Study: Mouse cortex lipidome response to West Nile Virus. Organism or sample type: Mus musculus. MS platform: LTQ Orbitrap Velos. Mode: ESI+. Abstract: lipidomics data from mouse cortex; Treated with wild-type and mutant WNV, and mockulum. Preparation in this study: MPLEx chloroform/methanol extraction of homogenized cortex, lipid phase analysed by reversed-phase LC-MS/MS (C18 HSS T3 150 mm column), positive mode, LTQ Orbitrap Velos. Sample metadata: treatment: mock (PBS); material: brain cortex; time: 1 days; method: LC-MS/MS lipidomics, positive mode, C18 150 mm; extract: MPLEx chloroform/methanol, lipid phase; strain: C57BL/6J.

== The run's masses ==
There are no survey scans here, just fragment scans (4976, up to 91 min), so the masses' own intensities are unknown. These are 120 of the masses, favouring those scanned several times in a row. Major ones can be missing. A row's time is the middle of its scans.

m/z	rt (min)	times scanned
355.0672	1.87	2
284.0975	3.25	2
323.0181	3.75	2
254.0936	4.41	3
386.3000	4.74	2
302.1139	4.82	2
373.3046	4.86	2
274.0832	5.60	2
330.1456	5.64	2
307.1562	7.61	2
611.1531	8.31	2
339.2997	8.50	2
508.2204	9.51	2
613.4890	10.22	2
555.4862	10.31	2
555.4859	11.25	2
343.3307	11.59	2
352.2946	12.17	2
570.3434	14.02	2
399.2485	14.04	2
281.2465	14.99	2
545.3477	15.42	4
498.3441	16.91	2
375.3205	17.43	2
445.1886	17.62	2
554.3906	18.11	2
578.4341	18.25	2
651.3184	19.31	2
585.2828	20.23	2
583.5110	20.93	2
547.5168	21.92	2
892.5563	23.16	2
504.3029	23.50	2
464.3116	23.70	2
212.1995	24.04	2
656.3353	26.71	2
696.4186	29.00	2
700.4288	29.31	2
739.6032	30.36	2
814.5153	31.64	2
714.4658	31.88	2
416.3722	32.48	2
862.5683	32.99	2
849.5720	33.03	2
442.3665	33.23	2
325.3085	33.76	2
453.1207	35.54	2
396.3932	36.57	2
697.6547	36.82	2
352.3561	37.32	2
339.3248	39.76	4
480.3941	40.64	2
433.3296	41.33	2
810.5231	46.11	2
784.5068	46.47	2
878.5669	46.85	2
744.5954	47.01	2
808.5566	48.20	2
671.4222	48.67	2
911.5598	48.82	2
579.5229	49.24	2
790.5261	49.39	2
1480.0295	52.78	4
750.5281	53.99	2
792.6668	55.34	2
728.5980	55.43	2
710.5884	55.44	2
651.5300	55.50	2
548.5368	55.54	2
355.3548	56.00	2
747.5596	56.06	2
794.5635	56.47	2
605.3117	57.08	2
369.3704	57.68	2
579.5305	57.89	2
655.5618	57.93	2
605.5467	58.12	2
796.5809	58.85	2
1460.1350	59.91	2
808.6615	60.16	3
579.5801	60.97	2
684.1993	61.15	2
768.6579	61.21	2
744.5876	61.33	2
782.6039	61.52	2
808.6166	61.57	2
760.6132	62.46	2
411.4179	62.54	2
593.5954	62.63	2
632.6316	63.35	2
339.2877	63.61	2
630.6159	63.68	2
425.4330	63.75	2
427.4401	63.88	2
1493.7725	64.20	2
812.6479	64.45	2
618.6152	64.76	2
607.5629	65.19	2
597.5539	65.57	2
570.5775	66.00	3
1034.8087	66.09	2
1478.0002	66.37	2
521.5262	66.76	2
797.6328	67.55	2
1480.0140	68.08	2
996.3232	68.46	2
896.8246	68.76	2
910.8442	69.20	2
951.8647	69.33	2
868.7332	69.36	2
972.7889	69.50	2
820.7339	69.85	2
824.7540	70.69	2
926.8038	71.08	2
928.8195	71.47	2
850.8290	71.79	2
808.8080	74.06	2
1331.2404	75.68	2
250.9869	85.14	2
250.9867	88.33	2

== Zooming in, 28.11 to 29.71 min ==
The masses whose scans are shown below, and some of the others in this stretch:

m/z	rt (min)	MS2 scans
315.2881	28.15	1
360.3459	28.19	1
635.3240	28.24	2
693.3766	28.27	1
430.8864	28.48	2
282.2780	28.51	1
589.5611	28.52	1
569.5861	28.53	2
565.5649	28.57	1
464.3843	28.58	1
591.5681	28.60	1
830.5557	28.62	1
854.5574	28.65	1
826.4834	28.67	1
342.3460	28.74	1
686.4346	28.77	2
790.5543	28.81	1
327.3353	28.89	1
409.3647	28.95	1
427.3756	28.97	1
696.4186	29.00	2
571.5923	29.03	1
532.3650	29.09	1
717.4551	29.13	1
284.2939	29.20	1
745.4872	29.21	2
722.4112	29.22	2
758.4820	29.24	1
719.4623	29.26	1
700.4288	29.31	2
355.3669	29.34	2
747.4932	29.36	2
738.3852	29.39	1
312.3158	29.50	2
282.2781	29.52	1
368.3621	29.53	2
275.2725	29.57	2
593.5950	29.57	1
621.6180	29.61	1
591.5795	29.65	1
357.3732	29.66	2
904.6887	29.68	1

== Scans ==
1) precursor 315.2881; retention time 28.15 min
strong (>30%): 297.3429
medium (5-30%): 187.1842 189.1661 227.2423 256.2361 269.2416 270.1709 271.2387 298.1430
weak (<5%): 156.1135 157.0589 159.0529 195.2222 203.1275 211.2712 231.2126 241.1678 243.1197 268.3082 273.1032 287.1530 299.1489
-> Ion formula probably C19H39O3+. A better scan would help confirm this.

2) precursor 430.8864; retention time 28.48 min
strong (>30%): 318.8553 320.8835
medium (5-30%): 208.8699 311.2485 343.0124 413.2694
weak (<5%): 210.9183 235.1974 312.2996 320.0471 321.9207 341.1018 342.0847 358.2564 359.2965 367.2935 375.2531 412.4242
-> Likely inorganic or metal-containing ion. (p = 0.80)

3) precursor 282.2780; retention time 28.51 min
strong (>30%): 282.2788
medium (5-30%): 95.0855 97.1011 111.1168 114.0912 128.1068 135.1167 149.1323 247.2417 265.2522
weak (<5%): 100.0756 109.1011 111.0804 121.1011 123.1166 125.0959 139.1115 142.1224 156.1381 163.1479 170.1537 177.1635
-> A weak lead: FA 18:1 amide, C18H35NO, [M+H]+. (p = 0.50).
Peak formulas, by exact mass: m/z 95.0855 C7H11+; m/z 97.1011 C7H13+; m/z 100.0756 C5H10NO+; m/z 109.1011 C8H13+; m/z 111.0804 C7H11O+; m/z 111.1168 C8H15+; m/z 114.0912 C6H12NO+; m/z 121.1011 C9H13+; m/z 123.1166 C9H15+; m/z 125.0959 C8H13O+; m/z 128.1068 C7H14NO+; m/z 135.1167 C10H15+; m/z 139.1115 C9H15O+; m/z 142.1224 C8H16NO+; m/z 149.1323 C11H17+; m/z 156.1381 C9H18NO+; m/z 170.1537 C10H20NO+; m/z 247.2417 C18H31+ loss of H2O + NH3; m/z 265.2522 C18H33O+ loss of NH3; m/z 282.2788 precursor

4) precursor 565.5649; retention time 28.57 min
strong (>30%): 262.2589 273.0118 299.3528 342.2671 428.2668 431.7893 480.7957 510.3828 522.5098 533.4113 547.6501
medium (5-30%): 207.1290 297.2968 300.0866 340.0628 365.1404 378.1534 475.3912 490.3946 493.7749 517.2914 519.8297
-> The ion is C36H73N2O2+. A better scan would help confirm this. Much of the strong signal is not assigned to this ion.

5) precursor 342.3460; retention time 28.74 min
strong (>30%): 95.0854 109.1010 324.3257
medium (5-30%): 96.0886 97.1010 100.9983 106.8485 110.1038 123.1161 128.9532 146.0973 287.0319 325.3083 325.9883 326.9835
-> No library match. No formula scored well. By mass alone: 123.1161 C9H15+, 109.1010 C8H13+, 97.1010 C7H13+, 95.0854 C7H11+.

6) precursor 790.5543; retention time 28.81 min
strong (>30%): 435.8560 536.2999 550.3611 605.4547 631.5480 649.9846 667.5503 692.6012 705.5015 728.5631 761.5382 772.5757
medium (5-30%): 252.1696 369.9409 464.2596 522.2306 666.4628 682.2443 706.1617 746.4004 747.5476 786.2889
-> Ion formula probably C42H81NO10P+. A better scan would help confirm this.

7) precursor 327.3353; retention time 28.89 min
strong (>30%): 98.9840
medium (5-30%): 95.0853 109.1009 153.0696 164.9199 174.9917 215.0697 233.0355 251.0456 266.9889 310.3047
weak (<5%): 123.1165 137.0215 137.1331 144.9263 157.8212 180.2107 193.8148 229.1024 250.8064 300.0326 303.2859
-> Ion formula probably C20H43N2O+. This ion alone may not settle the call.

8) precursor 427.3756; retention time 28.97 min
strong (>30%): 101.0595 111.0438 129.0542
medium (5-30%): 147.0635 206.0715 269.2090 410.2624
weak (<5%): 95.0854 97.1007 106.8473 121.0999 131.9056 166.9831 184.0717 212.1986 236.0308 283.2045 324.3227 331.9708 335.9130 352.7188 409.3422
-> Likely formula C26H50O4 ([M+H]+, ion C26H51O4+). (p = 0.98). Likely class: Fatty Acyls.
Peak formulas, by exact mass: m/z 97.1007 C7H13+; m/z 101.0595 C5H9O2+; m/z 111.0438 C6H7O2+; m/z 129.0542 C6H9O3+
Candidates for C26H50O4 [M+H]+, with the chance of each: bis(8-methylnonyl) hexanedioate, CC(C)CCCCCCCOC(=O)CCCCC(=O)OCCCCCCCC(C)C, p=21%; didecyl hexanedioate, CCCCCCCCCCOC(=O)CCCCC(=O)OCCCCCCCCCC, p=8%; bis(5-methyl-2-propan-2-ylhexyl) hexanedioate, CC(C)CCC(COC(=O)CCCCC(=O)OCC(CCC(C)C)C(C)C)C(C)C, p=3%; other, p=68%

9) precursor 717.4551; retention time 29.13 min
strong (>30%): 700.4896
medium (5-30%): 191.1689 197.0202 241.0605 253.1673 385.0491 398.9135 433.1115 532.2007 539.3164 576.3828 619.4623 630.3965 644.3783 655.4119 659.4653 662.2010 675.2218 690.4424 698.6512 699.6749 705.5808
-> Ion formula probably C42H61N4O6+. A better scan would help confirm this.

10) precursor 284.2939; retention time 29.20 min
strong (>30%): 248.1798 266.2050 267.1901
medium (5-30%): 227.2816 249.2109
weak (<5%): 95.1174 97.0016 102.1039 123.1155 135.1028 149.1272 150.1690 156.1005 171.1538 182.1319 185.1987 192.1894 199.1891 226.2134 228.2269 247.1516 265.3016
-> Ion formula probably C18H38NO+. Much of the strong signal is not assigned to this ion.

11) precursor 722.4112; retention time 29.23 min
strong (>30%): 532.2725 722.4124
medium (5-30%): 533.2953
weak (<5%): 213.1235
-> Ion formula probably C42H57N3NaO6+. A better scan would help confirm this.

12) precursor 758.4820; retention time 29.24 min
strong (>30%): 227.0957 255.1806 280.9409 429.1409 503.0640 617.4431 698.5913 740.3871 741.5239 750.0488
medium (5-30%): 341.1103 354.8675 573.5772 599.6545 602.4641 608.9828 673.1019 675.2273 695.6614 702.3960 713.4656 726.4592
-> Ion formula probably C44H64N5O6+. This ion alone may not settle the call. Much of the strong signal is not assigned to this ion.

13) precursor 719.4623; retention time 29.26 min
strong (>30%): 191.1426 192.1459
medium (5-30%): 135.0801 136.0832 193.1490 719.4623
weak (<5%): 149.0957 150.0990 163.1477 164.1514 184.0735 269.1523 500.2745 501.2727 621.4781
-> Tentatively Antioxidant TH-1790, Cc1cc(C(C)(C)C)c(O)c(C)c1Cn1c(=O)n(Cc2c(C)cc(C(C)(C)C)c(O)c2C)c(=O)n(Cc2c(C)cc(C(C)(C)C)c(O)c2C)c1=O (C42H57N3O6, [M+NH4]+). The selected precursor is its M+2 isotope peak. (p = 0.54)

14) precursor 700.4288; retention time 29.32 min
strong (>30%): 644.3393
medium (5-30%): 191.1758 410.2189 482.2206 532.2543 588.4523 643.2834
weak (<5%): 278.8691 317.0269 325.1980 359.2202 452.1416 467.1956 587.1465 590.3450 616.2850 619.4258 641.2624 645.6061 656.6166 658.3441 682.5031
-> Ion formula probably C42H58N3O6+. This ion alone may not settle the call.

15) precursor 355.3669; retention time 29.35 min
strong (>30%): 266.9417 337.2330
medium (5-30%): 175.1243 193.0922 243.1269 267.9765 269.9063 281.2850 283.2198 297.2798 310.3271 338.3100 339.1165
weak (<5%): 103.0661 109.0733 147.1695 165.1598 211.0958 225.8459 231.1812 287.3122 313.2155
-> Ion formula probably C22H47N2O+. A better scan would help confirm this. Much of the strong signal is not assigned to this ion.

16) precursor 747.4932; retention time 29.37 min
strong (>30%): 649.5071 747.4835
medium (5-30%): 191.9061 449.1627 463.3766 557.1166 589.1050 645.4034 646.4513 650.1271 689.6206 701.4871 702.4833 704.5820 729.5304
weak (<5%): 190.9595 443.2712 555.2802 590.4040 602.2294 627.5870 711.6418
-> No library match. Candidate ion formulas, none certain: C45H67N2O7+ 0.17. Mass differences fit CH2O2 to 701.4871.

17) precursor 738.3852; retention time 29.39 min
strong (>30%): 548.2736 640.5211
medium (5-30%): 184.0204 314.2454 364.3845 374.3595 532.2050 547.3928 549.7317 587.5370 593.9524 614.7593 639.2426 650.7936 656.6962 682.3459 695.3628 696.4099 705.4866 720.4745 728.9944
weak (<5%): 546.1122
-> Tentatively Antioxidant TH-1790, Cc1cc(C(C)(C)C)c(O)c(C)c1Cn1c(=O)n(Cc2c(C)cc(C(C)(C)C)c(O)c2C)c(=O)n(Cc2c(C)cc(C(C)(C)C)c(O)c2C)c1=O (C42H57N3O6, [M+K]+). This ion alone may not settle the call. (p = 0.53).
Peak formulas, by exact mass: m/z 547.3928 C40H51O+; m/z 682.3459 C40H53KNO6+ loss of C2H4N2

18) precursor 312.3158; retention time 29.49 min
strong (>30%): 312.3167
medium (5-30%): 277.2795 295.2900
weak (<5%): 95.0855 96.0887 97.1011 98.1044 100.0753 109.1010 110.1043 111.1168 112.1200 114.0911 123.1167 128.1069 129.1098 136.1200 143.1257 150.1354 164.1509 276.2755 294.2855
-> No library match. No formula scored well. Mass differences fit NH3 to 295.2900, H2O + NH3 to 277.2795. By mass alone: 111.1168 C8H15+, 109.1010 C8H13+, 97.1011 C7H13+, 95.0855 C7H11+.

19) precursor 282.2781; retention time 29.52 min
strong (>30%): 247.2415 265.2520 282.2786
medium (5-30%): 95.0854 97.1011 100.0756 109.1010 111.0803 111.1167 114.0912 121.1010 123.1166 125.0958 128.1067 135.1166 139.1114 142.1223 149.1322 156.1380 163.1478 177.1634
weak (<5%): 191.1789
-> A weak lead: FA 18:1 amide, C18H35NO, [M+H]+. (p = 0.53).
Peak formulas, by exact mass: m/z 95.0854 C7H11+; m/z 97.1011 C7H13+; m/z 100.0756 C5H10NO+; m/z 109.1010 C8H13+; m/z 111.0803 C7H11O+; m/z 111.1167 C8H15+; m/z 114.0912 C6H12NO+; m/z 121.1010 C9H13+; m/z 123.1166 C9H15+; m/z 125.0958 C8H13O+; m/z 128.1067 C7H14NO+; m/z 135.1166 C10H15+; m/z 139.1114 C9H15O+; m/z 142.1223 C8H16NO+; m/z 149.1322 C11H17+; m/z 156.1380 C9H18NO+; m/z 247.2415 C18H31+ loss of H2O + NH3; m/z 265.2520 C18H33O+ loss of NH3; m/z 282.2786 precursor

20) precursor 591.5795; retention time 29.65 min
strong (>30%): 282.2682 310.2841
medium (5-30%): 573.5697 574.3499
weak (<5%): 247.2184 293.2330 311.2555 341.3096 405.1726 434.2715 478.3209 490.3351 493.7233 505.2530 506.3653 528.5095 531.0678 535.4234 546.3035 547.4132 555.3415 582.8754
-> Ion formula probably C38H75N2O2+. A better scan would help confirm this.

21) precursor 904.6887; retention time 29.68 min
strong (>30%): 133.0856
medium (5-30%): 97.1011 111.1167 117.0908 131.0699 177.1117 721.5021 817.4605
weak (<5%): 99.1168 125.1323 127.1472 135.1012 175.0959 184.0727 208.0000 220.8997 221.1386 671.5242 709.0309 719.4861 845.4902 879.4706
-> [M+NH4]+ of C46H94O15; a weak lead is CCCCCCCCCCCCCCCCCCOCCOCCOCCOCCOCCOCCOCCOCCOCCOCCOCCOCCOCCOCCO or something close to it. (p = 0.59).
Peak formulas, by exact mass: m/z 97.1011 C7H13+; m/z 111.1167 C8H15+; m/z 117.0908 C6H13O2+; m/z 131.0699 C6H11O3+; m/z 133.0856 C6H13O3+; m/z 177.1117 C8H17O4+

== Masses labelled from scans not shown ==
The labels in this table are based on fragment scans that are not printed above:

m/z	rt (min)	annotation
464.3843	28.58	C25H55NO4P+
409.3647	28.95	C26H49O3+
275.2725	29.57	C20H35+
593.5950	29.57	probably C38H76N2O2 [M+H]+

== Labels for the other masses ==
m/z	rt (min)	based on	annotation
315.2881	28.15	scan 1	tentatively C19H39O3+
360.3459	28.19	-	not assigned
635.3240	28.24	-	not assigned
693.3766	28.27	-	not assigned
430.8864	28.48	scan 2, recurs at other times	probably an inorganic or metal-containing ion (perhaps background, or a peak's tail)
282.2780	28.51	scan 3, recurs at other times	tentatively FA 18:1 amide, C18H35NO [M+H]+, usually a lab contaminant (perhaps background, or a peak's tail)
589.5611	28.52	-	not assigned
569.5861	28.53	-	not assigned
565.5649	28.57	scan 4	probably C36H73N2O2+ (the spectrum may be mixed)
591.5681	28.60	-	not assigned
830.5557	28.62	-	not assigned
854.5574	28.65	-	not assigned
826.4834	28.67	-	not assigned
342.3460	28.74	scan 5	not assigned
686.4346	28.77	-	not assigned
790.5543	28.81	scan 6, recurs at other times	tentatively C42H81NO10P+ (perhaps background, or a peak's tail)
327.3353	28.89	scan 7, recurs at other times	tentatively C20H43N2O+ (perhaps background, or a peak's tail)
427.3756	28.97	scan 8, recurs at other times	probably C26H50O4 [M+H]+ (perhaps background, or a peak's tail)
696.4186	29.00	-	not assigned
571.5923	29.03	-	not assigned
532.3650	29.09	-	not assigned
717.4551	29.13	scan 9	tentatively C42H61N4O6+
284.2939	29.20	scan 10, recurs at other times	tentatively C18H38NO+ (the spectrum may be mixed) (perhaps background, or a peak's tail)
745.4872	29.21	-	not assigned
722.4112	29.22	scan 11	tentatively C42H57N3NaO6+
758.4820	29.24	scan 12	tentatively C44H64N5O6+ (the spectrum may be mixed)
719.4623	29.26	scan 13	perhaps an isotope peak of C42H61N4O6+
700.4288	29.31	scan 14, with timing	probably [M+H]+ of the molecule that gives 738.3852 (tentatively Antioxidant TH-1790), usually a lab contaminant
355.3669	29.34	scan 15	tentatively C22H47N2O+ (the spectrum may be mixed)
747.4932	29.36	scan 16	not assigned
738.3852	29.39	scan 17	tentatively Antioxidant TH-1790, C42H57N3O6 [M+K]+, usually a lab contaminant
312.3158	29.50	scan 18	not assigned
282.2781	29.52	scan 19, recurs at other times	tentatively FA 18:1 amide, C18H35NO [M+H]+, usually a lab contaminant (perhaps background, or a peak's tail)
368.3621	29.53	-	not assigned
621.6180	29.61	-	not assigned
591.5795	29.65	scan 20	tentatively C38H75N2O2+
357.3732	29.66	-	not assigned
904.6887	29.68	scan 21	tentatively CCCCCCCCCCCCCCCCCCOCCOCCOCCOCCOCCOCCOCCOCCOCCOCCOCCOCCOCCOCCO or an isomer, C46H94O15 [M+NH4]+, usually a lab contaminant

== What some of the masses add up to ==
- At 29.39 min, 2 masses probably come from one molecule, tentatively Antioxidant TH-1790 (C42H57N3O6), usually a lab contaminant: 738.3852 [M+K]+ and 700.4288 [M+H]+.